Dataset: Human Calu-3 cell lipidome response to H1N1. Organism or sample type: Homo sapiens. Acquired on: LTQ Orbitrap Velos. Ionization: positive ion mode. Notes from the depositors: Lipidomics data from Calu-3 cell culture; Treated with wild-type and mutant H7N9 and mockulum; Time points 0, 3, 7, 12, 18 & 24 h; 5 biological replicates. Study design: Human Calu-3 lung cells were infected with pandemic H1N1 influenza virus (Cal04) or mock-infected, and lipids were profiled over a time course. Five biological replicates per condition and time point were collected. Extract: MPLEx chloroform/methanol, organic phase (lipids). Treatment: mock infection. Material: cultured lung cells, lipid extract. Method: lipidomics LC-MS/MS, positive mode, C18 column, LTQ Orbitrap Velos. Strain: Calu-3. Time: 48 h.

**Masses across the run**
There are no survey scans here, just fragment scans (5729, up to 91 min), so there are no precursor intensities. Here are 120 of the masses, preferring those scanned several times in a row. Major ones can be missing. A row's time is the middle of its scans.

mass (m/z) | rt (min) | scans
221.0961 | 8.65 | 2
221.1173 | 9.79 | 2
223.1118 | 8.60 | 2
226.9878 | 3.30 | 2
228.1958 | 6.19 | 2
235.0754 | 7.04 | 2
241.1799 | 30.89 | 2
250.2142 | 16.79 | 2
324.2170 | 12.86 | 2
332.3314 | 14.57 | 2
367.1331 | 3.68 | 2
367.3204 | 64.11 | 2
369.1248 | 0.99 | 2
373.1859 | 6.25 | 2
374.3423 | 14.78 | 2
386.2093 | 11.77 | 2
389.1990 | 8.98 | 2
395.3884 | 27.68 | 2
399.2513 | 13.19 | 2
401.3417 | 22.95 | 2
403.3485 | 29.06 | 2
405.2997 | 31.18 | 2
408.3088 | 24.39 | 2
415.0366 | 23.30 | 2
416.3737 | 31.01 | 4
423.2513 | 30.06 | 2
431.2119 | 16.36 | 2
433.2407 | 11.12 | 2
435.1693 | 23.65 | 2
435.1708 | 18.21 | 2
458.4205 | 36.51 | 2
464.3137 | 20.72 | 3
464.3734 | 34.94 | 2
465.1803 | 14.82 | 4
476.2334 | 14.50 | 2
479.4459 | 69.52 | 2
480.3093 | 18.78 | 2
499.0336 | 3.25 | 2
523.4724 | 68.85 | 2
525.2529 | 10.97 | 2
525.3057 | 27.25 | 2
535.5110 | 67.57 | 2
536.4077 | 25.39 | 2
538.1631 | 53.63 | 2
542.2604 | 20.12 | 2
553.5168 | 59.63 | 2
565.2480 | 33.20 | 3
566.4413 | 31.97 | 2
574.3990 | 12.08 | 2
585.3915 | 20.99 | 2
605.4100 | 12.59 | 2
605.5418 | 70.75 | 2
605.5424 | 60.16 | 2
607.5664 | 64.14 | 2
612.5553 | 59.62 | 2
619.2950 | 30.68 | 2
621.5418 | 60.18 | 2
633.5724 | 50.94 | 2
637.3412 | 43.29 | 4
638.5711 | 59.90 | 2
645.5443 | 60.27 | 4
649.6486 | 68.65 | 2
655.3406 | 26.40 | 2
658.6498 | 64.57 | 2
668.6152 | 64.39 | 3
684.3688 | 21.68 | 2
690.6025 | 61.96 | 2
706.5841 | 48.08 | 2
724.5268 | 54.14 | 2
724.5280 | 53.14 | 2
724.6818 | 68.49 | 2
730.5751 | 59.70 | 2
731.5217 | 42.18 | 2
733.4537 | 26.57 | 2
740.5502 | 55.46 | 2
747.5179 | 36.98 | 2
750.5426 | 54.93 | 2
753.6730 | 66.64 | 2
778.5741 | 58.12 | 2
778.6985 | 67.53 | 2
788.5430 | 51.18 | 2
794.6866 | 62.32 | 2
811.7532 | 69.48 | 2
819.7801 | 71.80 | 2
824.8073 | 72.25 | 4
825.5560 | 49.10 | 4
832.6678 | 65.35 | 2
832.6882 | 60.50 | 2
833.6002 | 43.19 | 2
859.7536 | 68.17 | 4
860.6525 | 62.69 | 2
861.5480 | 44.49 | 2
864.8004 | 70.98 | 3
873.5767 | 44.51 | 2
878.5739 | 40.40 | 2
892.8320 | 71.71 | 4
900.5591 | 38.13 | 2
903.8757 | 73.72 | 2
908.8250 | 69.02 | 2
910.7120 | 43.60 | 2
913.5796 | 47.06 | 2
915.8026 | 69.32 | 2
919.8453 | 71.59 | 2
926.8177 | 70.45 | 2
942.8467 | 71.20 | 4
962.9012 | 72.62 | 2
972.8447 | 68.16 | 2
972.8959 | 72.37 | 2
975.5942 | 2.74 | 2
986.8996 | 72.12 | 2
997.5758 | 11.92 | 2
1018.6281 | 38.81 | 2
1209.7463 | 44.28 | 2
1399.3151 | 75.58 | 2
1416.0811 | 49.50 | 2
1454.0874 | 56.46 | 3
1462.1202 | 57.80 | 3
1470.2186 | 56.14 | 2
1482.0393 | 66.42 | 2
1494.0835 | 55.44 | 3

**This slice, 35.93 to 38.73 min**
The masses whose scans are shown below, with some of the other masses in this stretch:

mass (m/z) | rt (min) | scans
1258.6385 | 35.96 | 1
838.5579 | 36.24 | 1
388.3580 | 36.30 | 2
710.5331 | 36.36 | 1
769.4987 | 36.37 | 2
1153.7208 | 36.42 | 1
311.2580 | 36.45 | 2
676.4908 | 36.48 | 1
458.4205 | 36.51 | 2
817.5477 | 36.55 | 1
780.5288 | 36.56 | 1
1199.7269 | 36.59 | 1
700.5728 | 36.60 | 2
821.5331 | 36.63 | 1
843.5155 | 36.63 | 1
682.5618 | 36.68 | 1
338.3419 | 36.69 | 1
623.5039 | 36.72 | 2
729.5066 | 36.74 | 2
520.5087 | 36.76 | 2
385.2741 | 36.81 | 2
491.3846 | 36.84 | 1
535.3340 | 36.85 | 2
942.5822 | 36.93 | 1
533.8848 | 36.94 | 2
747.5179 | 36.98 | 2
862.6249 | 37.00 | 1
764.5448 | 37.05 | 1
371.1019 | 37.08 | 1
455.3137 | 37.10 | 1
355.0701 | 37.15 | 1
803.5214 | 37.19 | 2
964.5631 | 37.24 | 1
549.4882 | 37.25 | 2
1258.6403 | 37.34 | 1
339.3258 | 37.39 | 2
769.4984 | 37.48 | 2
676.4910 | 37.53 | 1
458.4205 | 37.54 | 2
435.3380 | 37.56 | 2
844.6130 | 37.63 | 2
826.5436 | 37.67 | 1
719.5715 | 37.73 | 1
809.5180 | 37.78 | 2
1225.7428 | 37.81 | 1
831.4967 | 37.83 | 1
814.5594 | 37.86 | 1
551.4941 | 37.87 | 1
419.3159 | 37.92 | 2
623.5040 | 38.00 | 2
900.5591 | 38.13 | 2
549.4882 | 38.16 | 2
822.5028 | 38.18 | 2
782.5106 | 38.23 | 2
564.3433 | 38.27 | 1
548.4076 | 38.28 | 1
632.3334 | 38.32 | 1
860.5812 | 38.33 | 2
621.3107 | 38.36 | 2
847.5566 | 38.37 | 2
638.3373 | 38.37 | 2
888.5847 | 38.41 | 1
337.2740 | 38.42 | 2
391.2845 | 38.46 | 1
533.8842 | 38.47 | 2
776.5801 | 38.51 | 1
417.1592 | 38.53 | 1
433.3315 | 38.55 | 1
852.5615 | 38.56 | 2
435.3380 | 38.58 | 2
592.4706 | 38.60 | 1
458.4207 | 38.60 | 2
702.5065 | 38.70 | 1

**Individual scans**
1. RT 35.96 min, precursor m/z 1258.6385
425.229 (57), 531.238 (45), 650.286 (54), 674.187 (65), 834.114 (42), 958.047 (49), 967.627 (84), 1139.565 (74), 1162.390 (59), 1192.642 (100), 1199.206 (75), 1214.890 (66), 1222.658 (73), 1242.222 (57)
Mass differences fit HCl to 1222.658.

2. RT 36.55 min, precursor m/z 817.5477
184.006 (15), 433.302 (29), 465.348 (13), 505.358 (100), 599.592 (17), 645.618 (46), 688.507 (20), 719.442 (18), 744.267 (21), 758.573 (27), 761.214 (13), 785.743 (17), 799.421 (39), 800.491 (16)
Mass differences fit C5H7NO3 to 688.507.

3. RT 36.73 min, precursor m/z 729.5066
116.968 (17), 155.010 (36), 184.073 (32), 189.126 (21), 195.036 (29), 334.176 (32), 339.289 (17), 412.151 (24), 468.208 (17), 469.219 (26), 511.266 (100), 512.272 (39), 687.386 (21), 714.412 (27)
Unknown.

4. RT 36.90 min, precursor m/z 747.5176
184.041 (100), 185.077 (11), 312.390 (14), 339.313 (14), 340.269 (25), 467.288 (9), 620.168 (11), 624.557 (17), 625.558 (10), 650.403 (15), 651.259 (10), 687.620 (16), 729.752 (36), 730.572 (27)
Ion formula probably C40H76O10P+. This ion alone may not settle the call.

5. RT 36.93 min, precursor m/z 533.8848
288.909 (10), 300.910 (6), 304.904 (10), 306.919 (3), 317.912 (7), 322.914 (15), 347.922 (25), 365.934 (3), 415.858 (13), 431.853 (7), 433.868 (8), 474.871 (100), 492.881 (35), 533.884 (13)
Reads as inorganic or metal-containing ion.

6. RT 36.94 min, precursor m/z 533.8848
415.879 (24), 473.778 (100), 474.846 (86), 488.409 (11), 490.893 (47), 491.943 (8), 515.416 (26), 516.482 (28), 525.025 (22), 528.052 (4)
Reads as inorganic or metal-containing ion.

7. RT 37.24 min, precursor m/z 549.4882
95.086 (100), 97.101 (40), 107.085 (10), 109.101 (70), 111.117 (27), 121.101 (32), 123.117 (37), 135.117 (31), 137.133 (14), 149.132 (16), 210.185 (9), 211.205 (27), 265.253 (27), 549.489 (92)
C35H65O4+; most likely C35H66O5 as [M+H-H2O]+. No structure assigned. Likely class: Glycerolipids.
Annotated peaks: 549.489: C35H65O4+ (precursor) | 265.253: C18H33O+ | 211.205: C14H27O+ | 149.132: C11H17+ | 137.133: C10H17+ | 135.117: C10H15+ | 123.117: C9H15+ | 121.101: C9H13+ | 111.117: C8H15+ | 109.101: C8H13+ | 107.085: C8H11+ | 97.101: C7H13+ | 95.086: C7H11+

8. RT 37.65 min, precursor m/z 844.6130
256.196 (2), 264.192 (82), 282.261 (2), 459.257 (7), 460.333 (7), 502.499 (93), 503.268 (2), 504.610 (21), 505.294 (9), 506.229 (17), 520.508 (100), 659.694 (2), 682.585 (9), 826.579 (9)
Likely the lipid Hex2Cer 34:1;O2 (C46H87NO13, [M+H-H2O]+). A better scan would help confirm this.
Annotated peaks: 520.508: C34H66NO2+ | 502.499: C34H64NO+ | 459.257: C23H39O9+

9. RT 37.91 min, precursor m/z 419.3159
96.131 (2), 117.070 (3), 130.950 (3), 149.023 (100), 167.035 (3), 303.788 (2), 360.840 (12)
C26H43O4+; most likely C26H42O4 as [M+H]+. No structure assigned. Likely class: Benzene and substituted derivatives.
Annotated peaks: 149.023: C8H5O3+

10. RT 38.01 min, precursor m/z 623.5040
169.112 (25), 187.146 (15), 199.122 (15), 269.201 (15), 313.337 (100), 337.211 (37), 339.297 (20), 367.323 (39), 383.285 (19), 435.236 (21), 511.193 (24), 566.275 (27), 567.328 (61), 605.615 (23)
Ion formula C41H67O4+; adduct and structure open. A better scan would help confirm this.

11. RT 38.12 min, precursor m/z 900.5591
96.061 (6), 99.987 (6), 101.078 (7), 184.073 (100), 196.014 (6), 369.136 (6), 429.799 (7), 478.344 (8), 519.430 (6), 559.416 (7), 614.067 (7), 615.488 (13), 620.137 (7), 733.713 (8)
Ion formula probably C47H83NO13P+. This ion alone may not settle the call.
Annotated peaks: 615.488: C39H68O3P+ | 184.073: C5H15NO4P+

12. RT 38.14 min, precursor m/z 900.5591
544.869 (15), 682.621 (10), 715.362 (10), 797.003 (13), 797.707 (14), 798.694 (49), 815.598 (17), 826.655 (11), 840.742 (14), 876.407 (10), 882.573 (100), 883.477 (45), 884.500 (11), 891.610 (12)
Ion formula probably C47H83NO13P+. This ion alone may not settle the call.

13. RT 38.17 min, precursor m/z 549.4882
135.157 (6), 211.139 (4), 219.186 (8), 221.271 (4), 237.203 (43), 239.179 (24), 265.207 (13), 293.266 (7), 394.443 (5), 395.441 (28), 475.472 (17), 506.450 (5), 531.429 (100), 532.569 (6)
Ion formula C35H65O4+; adduct and structure open. A better scan would help confirm this.

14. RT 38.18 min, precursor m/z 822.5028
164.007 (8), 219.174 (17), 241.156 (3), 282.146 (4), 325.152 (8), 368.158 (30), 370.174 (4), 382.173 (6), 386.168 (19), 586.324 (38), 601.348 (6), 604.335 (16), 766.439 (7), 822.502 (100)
C48H69N3NaO7+; most likely C48H69N3O7 as [M+Na]+. No structure assigned.
Annotated peaks: 822.502: C48H69N3NaO7+ (precursor) | 766.439: C44H61N3NaO7+ (loss of C4H8) | 604.335: C33H47N3NaO6+ | 601.348: C36H50NaO6+ | 586.324: C33H45N3NaO5+ | 386.168: C18H25N3NaO5+ | 382.173: C19H25N3NaO4+ | 370.174: C18H25N3NaO4+ | 368.158: C18H23N3NaO4+ | 325.152: C17H22N2NaO3+ | 282.146: C16H21NNaO2+ | 241.156: C15H22NaO+ | 219.174: C15H23O+ | 164.007: C4H3N3NaO3+
Ranked candidates for C48H69N3O7 [M+Na]+: CC(C)(C)c1cc(Cn2c(=O)n(Cc3cc(C(C)(C)C)c(O)c(C(C)(C)C)c3)c(=O)n(Cc3cc(C(C)(C)C)c(O)c(C(C)(C)CO)c3)c2=O)cc(C(C)(C)C)c1O (in silico) 7% | CC(C)(C)c1cc(Cn2c(=O)n(Cc3cc(C(C)(C)C)c(O)c(C(C)(C)C)c3)c(=O)n(C(O)c3cc(C(C)(C)C)c(O)c(C(C)(C)C)c3)c2=O)cc(C(C)(C)C)c1O (in silico) 4% | CC(C)(C)c1cc(Cn2c(=O)n(Cc3cc(C(C)(C)C)c(O)c(C(C)(C)C)c3)c(=O)n(Cc3cc(C(C)(C)C)c(O)c(C(C)(C)C)c3O)c2=O)cc(C(C)(C)C)c1O (in silico) 4% | none of these 85%

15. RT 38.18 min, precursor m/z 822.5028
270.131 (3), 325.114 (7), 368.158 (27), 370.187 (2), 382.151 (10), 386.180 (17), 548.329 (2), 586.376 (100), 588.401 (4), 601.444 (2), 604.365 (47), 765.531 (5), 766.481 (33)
C48H69N3NaO7+; most likely C48H69N3O7 as [M+Na]+. No structure assigned. A better scan would help confirm this.
Annotated peaks: 766.481: C47H64N3O6+ | 604.365: C37H50NO6+ | 386.180: C19H27N2NaO5+• | 382.151: C22H21N3NaO2+ | 368.158: C18H23N3NaO4+ | 325.114: C16H18N2NaO4+
Ranked candidates for C48H69N3O7 [M+Na]+: CC(C)(C)c1cc(Cn2c(=O)n(Cc3cc(C(C)(C)C)c(O)c(C(C)(C)C)c3)c(=O)n(Cc3cc(C(C)(C)C)c(O)c(C(C)(C)CO)c3)c2=O)cc(C(C)(C)C)c1O (in silico) 5% | CC(C)(C)c1cc(Cn2c(=O)n(Cc3cc(C(C)(C)C)c(O)c(C(C)(C)C)c3)c(=O)n(C(O)c3cc(C(C)(C)C)c(O)c(C(C)(C)C)c3)c2=O)cc(C(C)(C)C)c1O (in silico) 3% | CC(C)(C)c1cc(Cn2c(=O)n(Cc3cc(C(C)(C)C)c(O)c(C(C)(C)C)c3)c(=O)n(Cc3cc(C(C)(C)C)c(O)c(C(C)(C)C)c3O)c2=O)cc(C(C)(C)C)c1O (in silico) 3% | none of these 89%

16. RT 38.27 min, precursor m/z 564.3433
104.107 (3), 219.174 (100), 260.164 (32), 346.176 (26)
Formula candidates: C33H46N3O5+, score 0.45.

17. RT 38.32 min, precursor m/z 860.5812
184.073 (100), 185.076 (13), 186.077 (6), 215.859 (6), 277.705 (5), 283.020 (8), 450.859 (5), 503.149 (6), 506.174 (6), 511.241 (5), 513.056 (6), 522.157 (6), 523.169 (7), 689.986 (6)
C49H83NO9P+; most likely C49H82NO9P as [M+H]+. No structure assigned.
Annotated peaks: 184.073: C5H15NO4P+

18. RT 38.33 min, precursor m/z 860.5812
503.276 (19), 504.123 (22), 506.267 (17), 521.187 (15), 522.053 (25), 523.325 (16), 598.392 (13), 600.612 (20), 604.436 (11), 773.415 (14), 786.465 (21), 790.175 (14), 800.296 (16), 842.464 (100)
Ion formula probably C49H83NO9P+. A better scan would help confirm this.

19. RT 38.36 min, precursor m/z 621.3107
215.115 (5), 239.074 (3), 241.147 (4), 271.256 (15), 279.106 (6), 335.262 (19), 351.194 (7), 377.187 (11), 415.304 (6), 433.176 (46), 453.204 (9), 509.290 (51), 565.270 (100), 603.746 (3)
Ion formula C33H51O7P2+; adduct and structure open. A better scan would help confirm this.

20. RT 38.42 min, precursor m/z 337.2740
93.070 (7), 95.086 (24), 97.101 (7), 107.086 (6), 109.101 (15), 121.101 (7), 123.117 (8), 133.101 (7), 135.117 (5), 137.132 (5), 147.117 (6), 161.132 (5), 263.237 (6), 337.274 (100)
Likely the lipid MG 18:2 (C21H38O4, [M+H-H2O]+).
Annotated peaks: 337.274: C21H37O3+ (precursor) | 263.237: C18H31O+ (loss of C3H6O2) | 161.132: C12H17+ | 147.117: C11H15+ | 137.132: C10H17+ | 135.117: C10H15+ | 133.101: C10H13+ | 123.117: C9H15+ | 121.101: C9H13+ | 109.101: C8H13+ | 107.086: C8H11+ | 97.101: C7H13+ | 95.086: C7H11+ | 93.070: C7H9+

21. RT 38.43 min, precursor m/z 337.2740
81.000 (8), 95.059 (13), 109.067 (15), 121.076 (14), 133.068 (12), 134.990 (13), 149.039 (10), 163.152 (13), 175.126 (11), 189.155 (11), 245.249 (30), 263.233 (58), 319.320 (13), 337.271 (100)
Small ions: 121.076 C7H9N2+.

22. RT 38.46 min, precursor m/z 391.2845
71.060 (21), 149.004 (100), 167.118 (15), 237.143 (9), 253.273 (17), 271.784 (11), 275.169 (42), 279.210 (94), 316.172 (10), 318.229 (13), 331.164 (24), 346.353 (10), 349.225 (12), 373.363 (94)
Small ions: 167.118 C9H15N2O+, 71.060 C3H7N2+.

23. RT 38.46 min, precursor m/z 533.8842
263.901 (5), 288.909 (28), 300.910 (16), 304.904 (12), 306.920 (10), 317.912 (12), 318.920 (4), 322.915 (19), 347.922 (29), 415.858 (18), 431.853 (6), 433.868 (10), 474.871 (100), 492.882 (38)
Reads as inorganic or metal-containing ion.

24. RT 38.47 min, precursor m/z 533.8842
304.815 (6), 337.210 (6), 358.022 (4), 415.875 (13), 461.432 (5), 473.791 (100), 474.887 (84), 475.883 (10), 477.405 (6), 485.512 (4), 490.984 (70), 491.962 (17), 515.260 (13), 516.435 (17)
Reads as inorganic or metal-containing ion.

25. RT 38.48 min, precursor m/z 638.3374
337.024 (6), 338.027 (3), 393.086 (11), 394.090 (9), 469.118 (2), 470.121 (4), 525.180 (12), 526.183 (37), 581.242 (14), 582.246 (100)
Ion formula probably C33H54NO7P2+. This ion alone may not settle the call. Some main peaks are unassigned, so the spectrum may be mixed.

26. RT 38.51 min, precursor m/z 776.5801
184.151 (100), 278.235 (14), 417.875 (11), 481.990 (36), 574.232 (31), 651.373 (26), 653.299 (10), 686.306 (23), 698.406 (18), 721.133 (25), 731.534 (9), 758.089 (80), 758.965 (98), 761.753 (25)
Ion formula probably C42H83NO9P+. A better scan would help confirm this.

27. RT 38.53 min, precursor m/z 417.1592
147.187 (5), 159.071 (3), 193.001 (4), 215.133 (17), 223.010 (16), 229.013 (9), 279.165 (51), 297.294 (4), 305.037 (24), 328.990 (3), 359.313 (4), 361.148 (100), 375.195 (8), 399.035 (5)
Ion formula probably C19H31O6P2+. A better scan would help confirm this.

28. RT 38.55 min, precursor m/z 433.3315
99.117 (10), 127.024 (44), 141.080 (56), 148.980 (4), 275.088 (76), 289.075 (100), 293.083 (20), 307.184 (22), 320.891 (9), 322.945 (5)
Ion formula probably C27H45O4+. Some main peaks are unassigned, so the spectrum may be mixed.

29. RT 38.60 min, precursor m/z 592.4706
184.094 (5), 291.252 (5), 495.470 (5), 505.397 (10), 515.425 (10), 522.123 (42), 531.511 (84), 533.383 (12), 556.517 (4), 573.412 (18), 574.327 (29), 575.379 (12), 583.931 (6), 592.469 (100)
Ion formula C32H67NO6P+; adduct and structure open. A better scan would help confirm this.

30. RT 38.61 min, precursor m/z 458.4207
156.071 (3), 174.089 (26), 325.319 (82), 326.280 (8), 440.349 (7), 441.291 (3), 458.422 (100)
Ion formula C27H56NO4+; adduct and structure open. A better scan would help confirm this.

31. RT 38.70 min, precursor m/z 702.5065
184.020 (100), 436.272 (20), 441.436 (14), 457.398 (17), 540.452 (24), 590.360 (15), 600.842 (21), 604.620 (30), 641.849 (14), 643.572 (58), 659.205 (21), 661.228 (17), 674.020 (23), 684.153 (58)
Ion formula probably C38H73NO8P+. A better scan would help confirm this.

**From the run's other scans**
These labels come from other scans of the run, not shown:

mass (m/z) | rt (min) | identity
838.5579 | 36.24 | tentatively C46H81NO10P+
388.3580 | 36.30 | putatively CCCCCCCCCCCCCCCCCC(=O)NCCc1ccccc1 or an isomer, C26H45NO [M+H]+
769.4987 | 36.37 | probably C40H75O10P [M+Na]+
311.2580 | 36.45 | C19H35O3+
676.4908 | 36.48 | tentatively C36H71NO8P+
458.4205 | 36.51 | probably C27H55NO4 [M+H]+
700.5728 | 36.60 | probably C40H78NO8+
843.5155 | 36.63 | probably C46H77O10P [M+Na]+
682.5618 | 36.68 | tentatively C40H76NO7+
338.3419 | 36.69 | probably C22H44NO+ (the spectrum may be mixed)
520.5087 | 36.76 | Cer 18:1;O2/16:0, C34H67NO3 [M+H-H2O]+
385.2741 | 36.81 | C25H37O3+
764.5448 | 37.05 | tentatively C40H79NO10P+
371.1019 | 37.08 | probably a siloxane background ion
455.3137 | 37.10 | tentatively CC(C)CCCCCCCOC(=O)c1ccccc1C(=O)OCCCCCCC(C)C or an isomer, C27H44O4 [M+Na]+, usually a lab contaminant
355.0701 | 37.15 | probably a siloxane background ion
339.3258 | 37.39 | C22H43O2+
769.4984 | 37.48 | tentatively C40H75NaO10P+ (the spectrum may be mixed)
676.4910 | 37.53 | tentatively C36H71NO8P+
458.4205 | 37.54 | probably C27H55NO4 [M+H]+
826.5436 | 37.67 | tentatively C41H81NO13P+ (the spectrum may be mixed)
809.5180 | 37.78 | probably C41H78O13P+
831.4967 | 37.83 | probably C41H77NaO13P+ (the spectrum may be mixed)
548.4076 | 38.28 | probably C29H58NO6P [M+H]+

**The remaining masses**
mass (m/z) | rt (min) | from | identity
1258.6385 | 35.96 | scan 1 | unknown
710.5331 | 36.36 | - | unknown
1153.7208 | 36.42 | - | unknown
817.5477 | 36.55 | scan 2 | unknown
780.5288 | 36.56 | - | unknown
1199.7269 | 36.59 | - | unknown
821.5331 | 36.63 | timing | probably [M+H]+ of the molecule that gives 843.5155 (C46H77O10P)
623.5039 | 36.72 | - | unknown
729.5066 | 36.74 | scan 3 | unknown
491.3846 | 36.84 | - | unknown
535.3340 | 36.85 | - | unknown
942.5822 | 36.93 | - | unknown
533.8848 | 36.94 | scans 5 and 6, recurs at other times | probably an inorganic or metal-containing ion (perhaps background, or a peak's tail)
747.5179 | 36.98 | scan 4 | tentatively C40H76O10P+
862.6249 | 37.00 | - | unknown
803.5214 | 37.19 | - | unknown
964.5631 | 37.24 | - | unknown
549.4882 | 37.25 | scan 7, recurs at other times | probably C35H66O5 [M+H-H2O]+ (perhaps background, or a peak's tail)
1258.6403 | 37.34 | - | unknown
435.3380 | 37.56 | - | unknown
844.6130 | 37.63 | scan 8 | likely Hex2Cer 34:1;O2, C46H87NO13 [M+H-H2O]+
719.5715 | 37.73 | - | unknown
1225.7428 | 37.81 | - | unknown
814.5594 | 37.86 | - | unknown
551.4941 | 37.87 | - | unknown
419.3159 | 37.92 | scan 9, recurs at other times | probably C26H42O4 [M+H]+ (perhaps background, or a peak's tail)
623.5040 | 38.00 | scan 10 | probably C41H67O4+
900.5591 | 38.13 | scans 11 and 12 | tentatively C47H83NO13P+
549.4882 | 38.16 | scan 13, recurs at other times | probably C35H65O4+ (perhaps background, or a peak's tail)
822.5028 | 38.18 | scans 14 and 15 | probably C48H69N3O7 [M+Na]+
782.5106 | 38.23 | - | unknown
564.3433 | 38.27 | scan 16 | unknown
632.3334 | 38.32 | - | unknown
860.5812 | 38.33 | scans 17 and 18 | probably C49H82NO9P [M+H]+
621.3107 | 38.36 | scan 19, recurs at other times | probably C33H51O7P2+ (perhaps background, or a peak's tail)
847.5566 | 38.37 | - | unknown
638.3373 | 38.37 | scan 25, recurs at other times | tentatively C33H54NO7P2+ (the spectrum may be mixed) (perhaps background, or a peak's tail)
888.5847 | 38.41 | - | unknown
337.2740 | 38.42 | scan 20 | likely MG 18:2, C21H38O4 [M+H-H2O]+
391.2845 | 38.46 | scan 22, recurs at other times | unknown (perhaps background, or a peak's tail)
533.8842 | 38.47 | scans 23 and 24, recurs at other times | probably an inorganic or metal-containing ion (perhaps background, or a peak's tail)
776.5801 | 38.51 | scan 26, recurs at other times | tentatively C42H83NO9P+ (perhaps background, or a peak's tail)
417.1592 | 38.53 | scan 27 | tentatively C19H31O6P2+
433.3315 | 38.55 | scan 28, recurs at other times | tentatively C27H45O4+ (the spectrum may be mixed) (perhaps background, or a peak's tail)
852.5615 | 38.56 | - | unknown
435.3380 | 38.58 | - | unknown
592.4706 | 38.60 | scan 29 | probably C32H67NO6P+
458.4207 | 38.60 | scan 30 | probably C27H56NO4+
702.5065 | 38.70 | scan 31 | tentatively C38H73NO8P+

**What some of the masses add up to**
- At 36.63 min, 2 masses probably come from one molecule, C46H77O10P: 843.5155 [M+Na]+ and 821.5331 [M+H]+.